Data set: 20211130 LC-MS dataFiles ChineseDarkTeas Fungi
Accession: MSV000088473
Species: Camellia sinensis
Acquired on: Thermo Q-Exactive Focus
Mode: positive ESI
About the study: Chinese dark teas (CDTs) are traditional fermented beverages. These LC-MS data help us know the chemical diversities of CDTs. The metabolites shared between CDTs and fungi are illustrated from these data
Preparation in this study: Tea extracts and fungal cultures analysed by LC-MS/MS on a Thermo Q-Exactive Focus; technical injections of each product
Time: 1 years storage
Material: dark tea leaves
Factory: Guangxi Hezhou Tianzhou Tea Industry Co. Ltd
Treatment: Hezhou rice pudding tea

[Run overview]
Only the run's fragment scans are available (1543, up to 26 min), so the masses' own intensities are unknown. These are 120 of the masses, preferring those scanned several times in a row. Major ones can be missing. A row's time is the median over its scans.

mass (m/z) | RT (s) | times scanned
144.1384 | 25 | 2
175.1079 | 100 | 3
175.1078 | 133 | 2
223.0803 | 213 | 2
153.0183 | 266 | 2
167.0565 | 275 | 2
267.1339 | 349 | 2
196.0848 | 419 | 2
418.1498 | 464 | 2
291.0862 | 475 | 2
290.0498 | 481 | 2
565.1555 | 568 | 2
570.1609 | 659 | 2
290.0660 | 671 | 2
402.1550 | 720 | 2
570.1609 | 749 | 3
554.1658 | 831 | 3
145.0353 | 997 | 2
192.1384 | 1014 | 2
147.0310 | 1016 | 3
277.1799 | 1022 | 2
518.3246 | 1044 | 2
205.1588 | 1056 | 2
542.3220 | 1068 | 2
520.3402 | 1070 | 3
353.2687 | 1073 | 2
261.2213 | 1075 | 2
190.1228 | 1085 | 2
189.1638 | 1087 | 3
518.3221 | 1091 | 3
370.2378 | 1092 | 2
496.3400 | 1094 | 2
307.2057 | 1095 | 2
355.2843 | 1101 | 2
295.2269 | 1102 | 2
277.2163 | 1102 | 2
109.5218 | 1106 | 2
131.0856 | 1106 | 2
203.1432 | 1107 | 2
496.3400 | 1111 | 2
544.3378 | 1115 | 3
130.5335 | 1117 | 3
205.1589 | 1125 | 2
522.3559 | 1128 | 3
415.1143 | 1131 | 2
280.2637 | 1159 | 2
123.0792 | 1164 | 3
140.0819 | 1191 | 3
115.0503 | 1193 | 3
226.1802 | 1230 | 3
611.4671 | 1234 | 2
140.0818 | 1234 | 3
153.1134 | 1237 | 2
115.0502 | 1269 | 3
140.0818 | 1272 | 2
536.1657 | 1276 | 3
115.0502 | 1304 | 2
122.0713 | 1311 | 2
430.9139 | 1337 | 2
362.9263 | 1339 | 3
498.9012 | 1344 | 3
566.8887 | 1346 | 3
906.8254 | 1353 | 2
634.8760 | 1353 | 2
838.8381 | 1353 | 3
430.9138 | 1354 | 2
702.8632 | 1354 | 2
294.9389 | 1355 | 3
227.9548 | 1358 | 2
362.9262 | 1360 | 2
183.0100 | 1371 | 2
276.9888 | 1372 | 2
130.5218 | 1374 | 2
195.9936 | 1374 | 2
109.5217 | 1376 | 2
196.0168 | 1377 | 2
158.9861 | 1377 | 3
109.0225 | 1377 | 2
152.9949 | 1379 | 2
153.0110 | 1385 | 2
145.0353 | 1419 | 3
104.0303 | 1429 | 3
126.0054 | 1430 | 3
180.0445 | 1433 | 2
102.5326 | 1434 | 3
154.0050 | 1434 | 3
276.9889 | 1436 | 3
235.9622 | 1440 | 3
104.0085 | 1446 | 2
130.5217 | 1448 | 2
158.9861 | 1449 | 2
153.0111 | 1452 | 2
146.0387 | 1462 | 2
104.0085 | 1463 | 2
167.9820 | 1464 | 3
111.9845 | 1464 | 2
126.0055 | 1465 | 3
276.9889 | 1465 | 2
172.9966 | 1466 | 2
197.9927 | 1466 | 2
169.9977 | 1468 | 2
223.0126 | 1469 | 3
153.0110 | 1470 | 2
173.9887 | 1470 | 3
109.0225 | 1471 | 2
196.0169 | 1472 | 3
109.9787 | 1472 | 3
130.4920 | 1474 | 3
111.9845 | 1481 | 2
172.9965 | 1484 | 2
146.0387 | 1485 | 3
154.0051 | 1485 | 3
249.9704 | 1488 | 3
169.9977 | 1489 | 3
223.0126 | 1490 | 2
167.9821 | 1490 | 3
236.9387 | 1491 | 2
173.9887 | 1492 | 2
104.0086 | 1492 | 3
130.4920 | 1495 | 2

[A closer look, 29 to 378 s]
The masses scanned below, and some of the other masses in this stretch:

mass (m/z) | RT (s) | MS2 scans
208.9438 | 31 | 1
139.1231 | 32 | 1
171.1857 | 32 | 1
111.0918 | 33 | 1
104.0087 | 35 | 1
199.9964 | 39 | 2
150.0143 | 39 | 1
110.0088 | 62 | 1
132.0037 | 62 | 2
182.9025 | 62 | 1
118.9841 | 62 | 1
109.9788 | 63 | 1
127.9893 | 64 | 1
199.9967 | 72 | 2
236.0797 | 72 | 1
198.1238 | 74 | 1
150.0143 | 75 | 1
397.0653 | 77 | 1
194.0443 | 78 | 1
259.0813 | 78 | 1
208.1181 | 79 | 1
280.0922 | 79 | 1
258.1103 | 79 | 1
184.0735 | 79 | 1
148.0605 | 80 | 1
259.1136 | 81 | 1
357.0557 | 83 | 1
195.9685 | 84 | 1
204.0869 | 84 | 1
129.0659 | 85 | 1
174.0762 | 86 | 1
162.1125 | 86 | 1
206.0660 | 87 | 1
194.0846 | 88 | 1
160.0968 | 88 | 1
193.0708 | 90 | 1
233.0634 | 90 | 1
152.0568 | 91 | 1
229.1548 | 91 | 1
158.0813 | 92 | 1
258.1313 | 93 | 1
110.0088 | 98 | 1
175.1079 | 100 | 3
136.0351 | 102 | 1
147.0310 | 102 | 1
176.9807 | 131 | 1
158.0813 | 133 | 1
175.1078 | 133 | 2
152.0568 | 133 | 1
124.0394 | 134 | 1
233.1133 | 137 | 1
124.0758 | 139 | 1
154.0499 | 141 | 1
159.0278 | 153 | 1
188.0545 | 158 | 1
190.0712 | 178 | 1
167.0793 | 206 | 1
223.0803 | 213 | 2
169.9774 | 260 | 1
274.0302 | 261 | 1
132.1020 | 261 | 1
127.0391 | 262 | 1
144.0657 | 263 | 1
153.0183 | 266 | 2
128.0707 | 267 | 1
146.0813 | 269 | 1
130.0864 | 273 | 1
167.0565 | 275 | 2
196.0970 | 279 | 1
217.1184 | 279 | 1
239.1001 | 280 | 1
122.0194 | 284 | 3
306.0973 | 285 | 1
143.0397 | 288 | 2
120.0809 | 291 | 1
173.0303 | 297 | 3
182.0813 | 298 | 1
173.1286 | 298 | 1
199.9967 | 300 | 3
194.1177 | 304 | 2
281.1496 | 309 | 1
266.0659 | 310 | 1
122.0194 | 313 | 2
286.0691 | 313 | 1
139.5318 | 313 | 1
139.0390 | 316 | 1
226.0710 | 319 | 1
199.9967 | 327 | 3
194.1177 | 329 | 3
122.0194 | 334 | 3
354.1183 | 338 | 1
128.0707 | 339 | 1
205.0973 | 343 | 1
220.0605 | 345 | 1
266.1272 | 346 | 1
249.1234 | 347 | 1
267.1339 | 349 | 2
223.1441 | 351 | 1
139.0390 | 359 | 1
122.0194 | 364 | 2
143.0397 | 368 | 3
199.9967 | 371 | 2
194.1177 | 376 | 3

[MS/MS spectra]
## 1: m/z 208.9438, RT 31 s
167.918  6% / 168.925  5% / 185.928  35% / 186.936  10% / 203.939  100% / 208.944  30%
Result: Reads as inorganic or metal-containing ion. (p = 0.80)

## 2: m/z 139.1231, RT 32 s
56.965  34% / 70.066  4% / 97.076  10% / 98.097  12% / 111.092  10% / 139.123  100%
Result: Ion formula C8H15N2+; adduct and structure open. (p = 0.99).
Annotated peaks: m/z 70.066 C4H8N+ loss of C4H7N; m/z 97.076 C5H9N2+ loss of C3H6; m/z 98.097 C6H12N+ loss of C2H3N; m/z 111.092 C6H11N2+ loss of C2H4; m/z 139.123 C8H15N2+ precursor

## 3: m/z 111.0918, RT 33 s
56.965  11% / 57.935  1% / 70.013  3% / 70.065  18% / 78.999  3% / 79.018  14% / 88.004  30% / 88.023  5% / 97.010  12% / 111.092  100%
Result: Best ion formula, uncertain: C6H11N2+.

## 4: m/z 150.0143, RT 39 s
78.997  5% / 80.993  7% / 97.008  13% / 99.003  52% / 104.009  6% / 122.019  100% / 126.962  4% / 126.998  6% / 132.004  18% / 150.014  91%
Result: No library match. No confident formula. Mass differences fit H2O to 132.004, CO to 122.019.

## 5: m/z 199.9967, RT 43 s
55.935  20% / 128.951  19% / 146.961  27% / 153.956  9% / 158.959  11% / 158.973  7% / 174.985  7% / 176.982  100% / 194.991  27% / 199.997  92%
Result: Reads as inorganic or metal-containing ion. (p = 0.80)

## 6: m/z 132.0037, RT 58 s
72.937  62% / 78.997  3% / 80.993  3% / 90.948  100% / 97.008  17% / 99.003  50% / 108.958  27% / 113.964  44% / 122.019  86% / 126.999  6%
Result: Reads as inorganic or metal-containing ion. (p = 0.80)

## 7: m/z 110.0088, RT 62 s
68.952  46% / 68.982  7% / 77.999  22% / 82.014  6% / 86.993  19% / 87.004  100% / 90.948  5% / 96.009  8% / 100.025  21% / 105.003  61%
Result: Reads as magnesium adduct ion (MgC3H4NO2+). (p = 0.67)

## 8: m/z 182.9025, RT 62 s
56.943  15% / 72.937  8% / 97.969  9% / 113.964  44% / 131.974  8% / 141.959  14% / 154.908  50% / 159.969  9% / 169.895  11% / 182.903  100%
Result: Reads as inorganic or metal-containing ion. (p = 0.80)

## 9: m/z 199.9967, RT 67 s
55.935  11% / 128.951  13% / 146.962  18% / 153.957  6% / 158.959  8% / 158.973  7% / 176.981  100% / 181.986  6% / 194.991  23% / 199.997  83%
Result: Reads as inorganic or metal-containing ion. (p = 0.80)

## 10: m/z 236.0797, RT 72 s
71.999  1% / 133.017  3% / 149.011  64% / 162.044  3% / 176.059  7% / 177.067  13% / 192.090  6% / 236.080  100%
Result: [M+K]+ of C9H15N3O2; best candidate, uncertain: Hercynine, C[N+](C)(C)C(Cc1cnc[nH]1)C(=O)[O-]. Another ion of the same compound would help confirm this. (p = 0.65).
Annotated peaks: m/z 133.017 C5H6KN2+ loss of C4H9NO2; m/z 149.011 C5H6KN2O+ loss of C4H9NO; m/z 162.044 C6H9KN3+ loss of C3H6O2; m/z 176.059 C7H11KN3+ loss of C2H4O2; m/z 192.090 C8H15KN3+ loss of CO2; m/z 236.080 C9H15KN3O2+ precursor

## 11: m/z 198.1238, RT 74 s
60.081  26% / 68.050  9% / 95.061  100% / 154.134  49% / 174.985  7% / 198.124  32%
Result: Elutes with scan 10, and together they fit one molecule, C9H15N3O2, as [M+K]+ there and [M+H]+ here. [M+H]+ of C9H15N3O2, probably Hercynine, C[N+](C)(C)C(Cc1cnc[nH]1)C(=O)[O-]. (p = 0.71).
Chance of each structure for C9H15N3O2 [M+H]+: Hercynine, C[N+](C)(C)C(Cc1cnc[nH]1)C(=O)[O-], p=0.71; other, p=0.29
Annotated peaks: m/z 60.081 C3H10N+ protonated trimethylamine; m/z 68.050 C4H6N+ loss of C5H10N2O2; m/z 95.061 C5H7N2+ loss of C4H9NO2; m/z 154.134 C8H16N3+ loss of CO2; m/z 198.124 C9H16N3O2+ precursor

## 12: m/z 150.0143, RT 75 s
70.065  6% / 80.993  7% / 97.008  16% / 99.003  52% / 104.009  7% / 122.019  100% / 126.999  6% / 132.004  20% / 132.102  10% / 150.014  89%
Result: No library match. No confident formula. Mass differences fit H2O to 132.004, CO to 122.019.

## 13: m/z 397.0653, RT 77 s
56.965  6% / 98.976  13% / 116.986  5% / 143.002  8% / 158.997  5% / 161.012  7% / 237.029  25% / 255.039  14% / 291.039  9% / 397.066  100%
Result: Reads as calcium adduct ion (CaC12H21O12+). (p = 0.77)

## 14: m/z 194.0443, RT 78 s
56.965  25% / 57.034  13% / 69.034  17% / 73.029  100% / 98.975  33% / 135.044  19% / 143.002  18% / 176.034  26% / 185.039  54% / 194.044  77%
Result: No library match. No confident formula. Mass differences fit H2O to 176.034. Small ions: 73.029 C3H5O2+, 69.034 C4H5O+, 57.034 C3H5O+.

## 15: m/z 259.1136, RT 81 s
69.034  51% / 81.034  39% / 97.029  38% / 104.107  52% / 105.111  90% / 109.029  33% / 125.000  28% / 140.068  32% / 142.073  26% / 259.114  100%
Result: Ion formula C8H21NO6P+; adduct and structure open. What was isolated is the M+1 isotope of that ion. (p = 0.97)

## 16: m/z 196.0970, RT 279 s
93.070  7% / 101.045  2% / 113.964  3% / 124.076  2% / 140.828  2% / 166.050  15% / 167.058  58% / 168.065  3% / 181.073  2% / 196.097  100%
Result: Ion C10H14NO3+, likely [M+H]+ of C10H13NO3; structure open. (p = 0.93). Likely class: Benzene and substituted derivatives.
Chance of each structure for C10H13NO3 [M+H]+: 3-(ethylamino)-4-methoxybenzoic acid, CCNc1cc(C(=O)O)ccc1OC, p=0.07; 4-hydroxy-3-(propylamino)benzoic acid, CCCNc1cc(C(=O)O)ccc1O, p=0.07; other, p=0.86
Annotated peaks: m/z 93.070 C7H9+ loss of C3H5NO3; m/z 166.050 C8H8NO3+ loss of C2H6; m/z 167.058 C8H9NO3+•; m/z 168.065 C8H10NO3+ loss of C2H4; m/z 196.097 C10H14NO3+ precursor

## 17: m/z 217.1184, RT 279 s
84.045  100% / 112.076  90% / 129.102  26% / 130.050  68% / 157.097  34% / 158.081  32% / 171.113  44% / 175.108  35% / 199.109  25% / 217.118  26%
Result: [M+H]+ of C9H16N2O4; best candidate, uncertain: N-acetyltheanine, CCNC(=O)CCC(NC(C)=O)C(=O)O. (p = 0.54). Likely class: Carboxylic acids and derivatives.
Chance of each structure for C9H16N2O4 [M+H]+: N-acetyltheanine, CCNC(=O)CCC(NC(C)=O)C(=O)O, p=0.54; other, p=0.46
Annotated peaks: m/z 84.045 C4H6NO+ loss of C5H11NO3; m/z 112.076 C6H10NO+ loss of C3H7NO3; m/z 129.102 C6H13N2O+ loss of C3H4O3; m/z 130.050 C5H8NO3+ loss of C4H9NO; m/z 157.097 C7H13N2O2+ loss of C2H4O2; m/z 158.081 C7H12NO3+ loss of C2H5NO; m/z 171.113 C8H15N2O2+ loss of CH2O2; m/z 175.108 C7H15N2O3+ loss of C2H2O; m/z 199.109 C9H15N2O3+ loss of H2O; m/z 217.118 C9H17N2O4+ precursor

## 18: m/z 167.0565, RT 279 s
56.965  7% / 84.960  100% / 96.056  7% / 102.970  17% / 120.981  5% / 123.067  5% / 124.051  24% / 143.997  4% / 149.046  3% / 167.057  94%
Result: Ion C6H7N4O2+, likely [M+H]+ of C6H6N4O2; structure open.

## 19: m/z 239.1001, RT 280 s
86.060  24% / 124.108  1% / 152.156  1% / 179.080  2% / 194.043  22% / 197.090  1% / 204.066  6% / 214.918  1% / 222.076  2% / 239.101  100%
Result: Appears at about the same time as scan 17, and together they fit one molecule, C9H16N2O4, as [M+H]+ there and [M+Na]+ here. The ion is then C9H16N2NaO4+.
Annotated peaks: m/z 86.060 C4H8NO+ loss of C5H8NNaO3; m/z 179.080 C7H12N2NaO2+ loss of C2H4O2; m/z 194.043 C7H9NNaO4+ loss of C2H7N; m/z 197.090 C7H14N2NaO3+ loss of C2H2O; m/z 239.101 C9H16N2NaO4+ precursor

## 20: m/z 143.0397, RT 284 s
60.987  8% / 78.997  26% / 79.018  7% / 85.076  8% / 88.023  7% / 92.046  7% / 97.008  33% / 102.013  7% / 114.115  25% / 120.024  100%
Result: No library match. No confident formula.

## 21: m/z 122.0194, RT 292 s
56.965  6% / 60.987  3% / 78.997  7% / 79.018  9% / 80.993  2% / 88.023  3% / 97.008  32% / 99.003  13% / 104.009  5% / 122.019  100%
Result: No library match. No confident formula. Mass differences fit H2O to 104.009.

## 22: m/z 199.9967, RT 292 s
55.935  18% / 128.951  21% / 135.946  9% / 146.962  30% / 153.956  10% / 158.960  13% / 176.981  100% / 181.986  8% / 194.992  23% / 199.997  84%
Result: Reads as inorganic or metal-containing ion. (p = 0.80)

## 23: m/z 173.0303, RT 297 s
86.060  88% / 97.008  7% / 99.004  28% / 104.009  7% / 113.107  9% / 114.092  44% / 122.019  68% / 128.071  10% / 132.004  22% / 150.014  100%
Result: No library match. No confident formula.

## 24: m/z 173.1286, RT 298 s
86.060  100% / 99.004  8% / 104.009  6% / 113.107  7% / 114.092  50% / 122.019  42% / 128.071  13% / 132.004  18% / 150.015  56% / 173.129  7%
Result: [M+H]+ of C8H16N2O2; best candidate, uncertain: 4-acetamido-N,N-dimethylbutanamide, CC(=O)NCCCC(=O)N(C)C. (p = 0.50). Likely class: Carboxylic acids and derivatives.
Chance of each structure for C8H16N2O2 [M+H]+: 4-acetamido-N,N-dimethylbutanamide, CC(=O)NCCCC(=O)N(C)C, p=0.50; CCNC(=O)CCCNC(C)=O (in silico), p=0.08; other, p=0.42
Annotated peaks: m/z 86.060 C4H8NO+ loss of C4H9NO; m/z 113.107 C6H13N2+ loss of C2H4O2; m/z 114.092 C6H12NO+ loss of C2H5NO; m/z 128.071 C6H10NO2+ loss of C2H7N; m/z 173.129 C8H17N2O2+ precursor

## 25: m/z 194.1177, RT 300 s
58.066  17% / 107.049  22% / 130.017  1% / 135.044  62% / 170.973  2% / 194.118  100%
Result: Ion C11H16NO2+, likely [M]+ of C11H16NO2; structure open. (p = 0.87).
Chance of each structure for C11H16NO2 [M]+: (4-carboxyphenyl)methyl-trimethylazanium, C[N+](C)(C)Cc1ccc(C(=O)O)cc1, p=0.52; (3-carboxyphenyl)methyl-trimethylazanium, C[N+](C)(C)Cc1cccc(C(=O)O)c1, p=0.06; other, p=0.42
Annotated peaks: m/z 58.066 C3H8N+ loss of C8H8O2; m/z 107.049 C7H7O+ loss of C4H9NO; m/z 135.044 C8H7O2+ loss of C3H9N; m/z 194.118 C11H16NO2+ precursor

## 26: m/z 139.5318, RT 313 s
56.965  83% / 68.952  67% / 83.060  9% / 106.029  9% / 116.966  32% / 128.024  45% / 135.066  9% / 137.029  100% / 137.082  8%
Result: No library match. No confident formula.

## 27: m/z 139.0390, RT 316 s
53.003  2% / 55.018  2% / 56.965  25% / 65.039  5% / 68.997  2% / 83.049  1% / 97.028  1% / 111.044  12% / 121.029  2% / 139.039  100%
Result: Ion C7H7O3+, likely [M+H]+ of C7H6O3; structure open.

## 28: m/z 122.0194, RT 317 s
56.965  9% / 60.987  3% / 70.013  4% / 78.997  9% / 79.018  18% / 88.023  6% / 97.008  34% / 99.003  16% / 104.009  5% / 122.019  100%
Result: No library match. No confident formula. Mass differences fit H2O to 104.009.

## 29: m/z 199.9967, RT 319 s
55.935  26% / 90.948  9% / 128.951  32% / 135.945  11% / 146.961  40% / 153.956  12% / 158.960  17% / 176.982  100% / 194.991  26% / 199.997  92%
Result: Reads as inorganic or metal-containing ion. (p = 0.80)

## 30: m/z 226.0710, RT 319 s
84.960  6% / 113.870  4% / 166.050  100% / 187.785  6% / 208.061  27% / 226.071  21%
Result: Ion C10H12NO5+, likely [M+H]+ of C10H11NO5; structure open. (p = 0.98). Likely class: Carboxylic acids and derivatives.
Chance of each structure for C10H11NO5 [M+H]+: O=C(O)CCNc1cc(C(=O)O)ccc1O (in silico), p=0.20; other, p=0.80
Annotated peaks: m/z 166.050 C8H8NO3+ loss of C2H4O2; m/z 208.061 C10H10NO4+ loss of H2O; m/z 226.071 C10H12NO5+ precursor

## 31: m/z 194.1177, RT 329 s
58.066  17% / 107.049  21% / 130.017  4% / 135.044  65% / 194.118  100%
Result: Ion C11H16NO2+, likely [M]+ of C11H16NO2; structure open. (p = 0.87).
Chance of each structure for C11H16NO2 [M]+: (4-carboxyphenyl)methyl-trimethylazanium, C[N+](C)(C)Cc1ccc(C(=O)O)cc1, p=0.52; (3-carboxyphenyl)methyl-trimethylazanium, C[N+](C)(C)Cc1cccc(C(=O)O)c1, p=0.06; other, p=0.42
Annotated peaks: m/z 58.066 C3H8N+ loss of C8H8O2; m/z 107.049 C7H7O+ loss of C4H9NO; m/z 135.044 C8H7O2+ loss of C3H9N; m/z 194.118 C11H16NO2+ precursor

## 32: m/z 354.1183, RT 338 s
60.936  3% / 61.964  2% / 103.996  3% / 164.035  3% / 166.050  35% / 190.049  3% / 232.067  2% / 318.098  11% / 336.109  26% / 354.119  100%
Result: Best ion formula, uncertain: C16H20NO8+. Another ion of the same compound would help confirm this. (p = 0.60).
Annotated peaks: m/z 164.035 C8H6NO3+ loss of C8H14O5; m/z 166.050 C8H8NO3+ loss of C8H12O5; m/z 190.049 C10H8NO3+ loss of C6H12O5; m/z 318.098 C16H16NO6+ loss of 2 H2O; m/z 336.109 C16H18NO7+ loss of H2O; m/z 354.119 C16H20NO8+ precursor

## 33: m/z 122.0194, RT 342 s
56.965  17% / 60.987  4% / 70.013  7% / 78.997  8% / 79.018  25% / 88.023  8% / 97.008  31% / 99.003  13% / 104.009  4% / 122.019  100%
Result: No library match. No confident formula. Mass differences fit H2O to 104.009.

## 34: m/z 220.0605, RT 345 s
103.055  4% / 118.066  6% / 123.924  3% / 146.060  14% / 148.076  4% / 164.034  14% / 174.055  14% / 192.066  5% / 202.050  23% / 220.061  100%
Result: Ion formula C11H10NO4+; adduct and structure open. (p = 1.00).
Annotated peaks: m/z 103.055 C8H7+ loss of C3H3NO4; m/z 118.066 C8H8N+ loss of C3H2O4; m/z 146.060 C9H8NO+ loss of C2H2O3; m/z 148.076 C9H10NO+ loss of C2O3; m/z 164.034 C8H6NO3+ loss of C3H4O; m/z 174.055 C10H8NO2+ loss of CH2O2; m/z 192.066 C10H10NO3+ loss of CO; m/z 202.050 C11H8NO3+ loss of H2O; m/z 220.061 C11H10NO4+ precursor

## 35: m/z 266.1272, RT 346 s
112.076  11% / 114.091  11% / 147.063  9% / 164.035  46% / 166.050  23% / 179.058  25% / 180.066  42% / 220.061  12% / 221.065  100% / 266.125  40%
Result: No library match. No confident formula. Small ions: 114.091 C6H12NO+, 112.076 C6H10NO+.

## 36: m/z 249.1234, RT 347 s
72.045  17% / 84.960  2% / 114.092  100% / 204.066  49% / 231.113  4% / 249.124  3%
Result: Best ion formula, uncertain: C13H17N2O3+. (p = 0.74).
Annotated peaks: m/z 72.045 C3H6NO+ loss of C10H11NO2; m/z 114.092 C6H12NO+ loss of C7H5NO2; m/z 204.066 C11H10NO3+ loss of C2H7N; m/z 249.124 C13H17N2O3+ precursor

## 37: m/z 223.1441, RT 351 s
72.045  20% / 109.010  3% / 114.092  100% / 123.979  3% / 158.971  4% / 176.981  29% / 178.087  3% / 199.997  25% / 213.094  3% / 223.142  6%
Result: Best ion formula, uncertain: C12H19N2O2+. (p = 0.79).
Annotated peaks: m/z 72.045 C3H6NO+ loss of C9H13NO; m/z 114.092 C6H12NO+ loss of C6H7NO; m/z 223.142 C12H19N2O2+ precursor

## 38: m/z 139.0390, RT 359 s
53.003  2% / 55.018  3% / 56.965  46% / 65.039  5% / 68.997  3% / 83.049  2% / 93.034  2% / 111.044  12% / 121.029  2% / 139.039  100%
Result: Ion C7H7O3+, likely [M+H]+ of C7H6O3; structure open.

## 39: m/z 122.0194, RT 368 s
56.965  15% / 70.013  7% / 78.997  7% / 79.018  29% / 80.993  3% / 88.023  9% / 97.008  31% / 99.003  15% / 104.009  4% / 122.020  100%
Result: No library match. No confident formula. Mass differences fit H2O to 104.009.

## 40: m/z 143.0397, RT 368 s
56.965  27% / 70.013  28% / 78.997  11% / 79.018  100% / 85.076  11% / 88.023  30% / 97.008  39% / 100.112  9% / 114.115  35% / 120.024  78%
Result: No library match. No confident formula.

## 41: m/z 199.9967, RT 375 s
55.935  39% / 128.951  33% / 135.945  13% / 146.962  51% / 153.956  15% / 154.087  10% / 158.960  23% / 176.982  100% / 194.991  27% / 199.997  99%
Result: Reads as inorganic or metal-containing ion. (p = 0.80)

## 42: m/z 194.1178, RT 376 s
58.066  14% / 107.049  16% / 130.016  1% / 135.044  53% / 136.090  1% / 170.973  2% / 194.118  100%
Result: Ion C11H16NO2+, likely [M]+ of C11H16NO2; structure open. (p = 0.88).
Chance of each structure for C11H16NO2 [M]+: (4-carboxyphenyl)methyl-trimethylazanium, C[N+](C)(C)Cc1ccc(C(=O)O)cc1, p=0.52; (3-carboxyphenyl)methyl-trimethylazanium, C[N+](C)(C)Cc1cccc(C(=O)O)c1, p=0.06; other, p=0.42
Annotated peaks: m/z 58.066 C3H8N+ loss of C8H8O2; m/z 107.049 C7H7O+ loss of C4H9NO; m/z 135.044 C8H7O2+ loss of C3H9N; m/z 194.118 C11H16NO2+ precursor

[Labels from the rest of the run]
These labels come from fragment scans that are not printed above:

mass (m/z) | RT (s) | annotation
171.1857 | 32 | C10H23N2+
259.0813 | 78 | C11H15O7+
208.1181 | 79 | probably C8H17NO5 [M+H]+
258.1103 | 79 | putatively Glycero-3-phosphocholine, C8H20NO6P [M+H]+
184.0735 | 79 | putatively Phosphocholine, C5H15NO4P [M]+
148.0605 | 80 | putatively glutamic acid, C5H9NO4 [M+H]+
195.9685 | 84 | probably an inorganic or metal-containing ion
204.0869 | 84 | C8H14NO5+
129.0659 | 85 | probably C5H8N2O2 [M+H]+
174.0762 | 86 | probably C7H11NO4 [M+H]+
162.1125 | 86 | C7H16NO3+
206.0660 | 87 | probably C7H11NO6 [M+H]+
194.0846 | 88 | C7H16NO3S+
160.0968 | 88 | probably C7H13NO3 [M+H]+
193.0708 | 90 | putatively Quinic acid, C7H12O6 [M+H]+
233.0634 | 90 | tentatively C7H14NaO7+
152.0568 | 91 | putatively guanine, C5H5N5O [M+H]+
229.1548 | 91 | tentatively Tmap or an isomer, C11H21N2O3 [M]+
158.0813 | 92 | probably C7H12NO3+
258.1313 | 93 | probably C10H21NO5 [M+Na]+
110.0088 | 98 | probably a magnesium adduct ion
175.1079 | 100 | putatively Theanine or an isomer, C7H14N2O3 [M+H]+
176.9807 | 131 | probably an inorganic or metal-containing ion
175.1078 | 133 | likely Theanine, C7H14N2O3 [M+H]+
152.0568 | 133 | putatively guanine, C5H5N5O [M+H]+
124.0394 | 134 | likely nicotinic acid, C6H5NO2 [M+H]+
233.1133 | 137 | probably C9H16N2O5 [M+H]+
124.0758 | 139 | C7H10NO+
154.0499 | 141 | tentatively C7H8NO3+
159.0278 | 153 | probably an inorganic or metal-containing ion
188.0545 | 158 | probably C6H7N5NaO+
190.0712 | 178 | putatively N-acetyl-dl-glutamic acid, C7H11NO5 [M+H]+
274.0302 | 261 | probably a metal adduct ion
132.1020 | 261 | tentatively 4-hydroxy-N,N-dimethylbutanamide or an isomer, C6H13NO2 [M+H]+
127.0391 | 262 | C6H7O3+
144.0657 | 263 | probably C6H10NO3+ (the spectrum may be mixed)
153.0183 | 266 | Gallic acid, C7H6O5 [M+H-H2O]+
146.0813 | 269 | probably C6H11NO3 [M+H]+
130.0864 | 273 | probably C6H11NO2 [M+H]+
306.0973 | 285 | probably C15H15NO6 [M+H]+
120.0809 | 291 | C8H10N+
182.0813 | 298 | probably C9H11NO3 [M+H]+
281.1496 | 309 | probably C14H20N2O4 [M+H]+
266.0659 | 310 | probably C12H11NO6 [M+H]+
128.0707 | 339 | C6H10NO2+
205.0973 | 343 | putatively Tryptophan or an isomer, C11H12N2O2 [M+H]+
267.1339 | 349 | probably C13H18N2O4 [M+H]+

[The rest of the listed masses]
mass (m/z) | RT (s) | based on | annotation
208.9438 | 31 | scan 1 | probably an inorganic or metal-containing ion
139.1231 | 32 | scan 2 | C8H15N2+
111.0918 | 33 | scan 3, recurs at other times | tentatively C6H11N2+ (perhaps background, or a peak's tail)
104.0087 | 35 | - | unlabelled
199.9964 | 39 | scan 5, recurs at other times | probably an inorganic or metal-containing ion (perhaps background, or a peak's tail)
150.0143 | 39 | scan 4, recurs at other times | unlabelled (perhaps background, or a peak's tail)
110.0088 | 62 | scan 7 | probably a magnesium adduct ion
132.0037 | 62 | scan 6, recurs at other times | probably an inorganic or metal-containing ion (perhaps background, or a peak's tail)
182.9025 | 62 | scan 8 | probably an inorganic or metal-containing ion
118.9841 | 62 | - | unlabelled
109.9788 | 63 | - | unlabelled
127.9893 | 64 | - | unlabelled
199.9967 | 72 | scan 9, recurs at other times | probably an inorganic or metal-containing ion (perhaps background, or a peak's tail)
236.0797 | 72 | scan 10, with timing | probably [M+K]+ of the molecule that gives 198.1238 (likely Hercynine)
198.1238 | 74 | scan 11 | likely Hercynine, C9H15N3O2 [M+H]+
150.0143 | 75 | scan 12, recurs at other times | unlabelled (perhaps background, or a peak's tail)
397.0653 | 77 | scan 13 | probably a calcium adduct ion
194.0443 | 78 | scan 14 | unlabelled
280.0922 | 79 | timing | probably [M+Na]+ of the molecule that gives 258.1103 (putatively Glycero-3-phosphocholine)
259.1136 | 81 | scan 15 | perhaps an isotope peak of C8H21NO6P+
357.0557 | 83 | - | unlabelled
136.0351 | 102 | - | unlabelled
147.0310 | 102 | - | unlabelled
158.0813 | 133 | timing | probably [M+H-NH3]+ of the molecule that gives 175.1078 (likely Theanine)
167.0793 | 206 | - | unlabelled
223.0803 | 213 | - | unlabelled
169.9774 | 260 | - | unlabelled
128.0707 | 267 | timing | probably [M+H-H2O]+ of the molecule that gives 146.0813 (C6H11NO3)
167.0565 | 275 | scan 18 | probably C6H6N4O2 [M+H]+
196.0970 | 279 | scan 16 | probably C10H13NO3 [M+H]+
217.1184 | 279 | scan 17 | tentatively N-acetyltheanine, C9H16N2O4 [M+H]+
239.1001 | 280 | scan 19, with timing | probably [M+Na]+ of the molecule that gives 217.1184 (tentatively N-acetyltheanine)
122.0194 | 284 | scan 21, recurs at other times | unlabelled (perhaps background, or a peak's tail)
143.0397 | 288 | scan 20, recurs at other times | unlabelled (perhaps background, or a peak's tail)
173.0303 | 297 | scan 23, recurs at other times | unlabelled (perhaps background, or a peak's tail)
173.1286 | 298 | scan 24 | tentatively 4-acetamido-N,N-dimethylbutanamide, C8H16N2O2 [M+H]+
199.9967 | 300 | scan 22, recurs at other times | probably an inorganic or metal-containing ion (perhaps background, or a peak's tail)
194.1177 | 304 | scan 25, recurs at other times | probably C11H16NO2 [M]+ (perhaps background, or a peak's tail)
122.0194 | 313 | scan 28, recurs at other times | unlabelled (perhaps background, or a peak's tail)
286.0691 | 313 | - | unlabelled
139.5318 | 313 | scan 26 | unlabelled
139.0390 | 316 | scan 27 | probably C7H6O3 [M+H]+
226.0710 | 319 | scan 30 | probably C10H11NO5 [M+H]+
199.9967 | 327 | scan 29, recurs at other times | probably an inorganic or metal-containing ion (perhaps background, or a peak's tail)
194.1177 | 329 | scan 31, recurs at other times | probably C11H16NO2 [M]+ (perhaps background, or a peak's tail)
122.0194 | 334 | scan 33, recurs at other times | unlabelled (perhaps background, or a peak's tail)
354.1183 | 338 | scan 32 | tentatively C16H20NO8+
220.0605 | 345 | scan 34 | C11H10NO4+
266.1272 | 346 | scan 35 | unlabelled
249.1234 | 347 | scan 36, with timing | probably [M+H-H2O]+ of the molecule that gives 267.1339 (C13H18N2O4)
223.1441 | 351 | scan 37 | tentatively C12H19N2O2+
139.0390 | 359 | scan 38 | probably C7H6O3 [M+H]+
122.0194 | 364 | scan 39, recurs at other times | unlabelled (perhaps background, or a peak's tail)
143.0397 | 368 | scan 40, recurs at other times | unlabelled (perhaps background, or a peak's tail)
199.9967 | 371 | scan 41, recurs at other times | probably an inorganic or metal-containing ion (perhaps background, or a peak's tail)
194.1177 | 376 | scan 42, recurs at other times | probably C11H16NO2 [M]+ (perhaps background, or a peak's tail)

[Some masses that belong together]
- At 74 s, 2 masses probably come from one molecule, likely Hercynine (C9H15N3O2): 198.1238 [M+H]+ and 236.0797 [M+K]+.
- At 79 s, 2 masses probably come from one molecule, putatively Glycero-3-phosphocholine (C8H20NO6P): 258.1103 [M+H]+ and 280.0922 [M+Na]+.
- At 133 s, 2 masses probably come from one molecule, likely Theanine (C7H14N2O3): 175.1078 [M+H]+ and 158.0813 [M+H-NH3]+.
- At 269 s, 2 masses probably come from one molecule, C6H11NO3: 146.0813 [M+H]+ and 128.0707 [M+H-H2O]+.
- At 279 s, 2 masses probably come from one molecule, tentatively N-acetyltheanine (C9H16N2O4): 217.1184 [M+H]+ and 239.1001 [M+Na]+.
- At 349 s, 2 masses probably come from one molecule, C13H18N2O4: 267.1339 [M+H]+ and 249.1234 [M+H-H2O]+.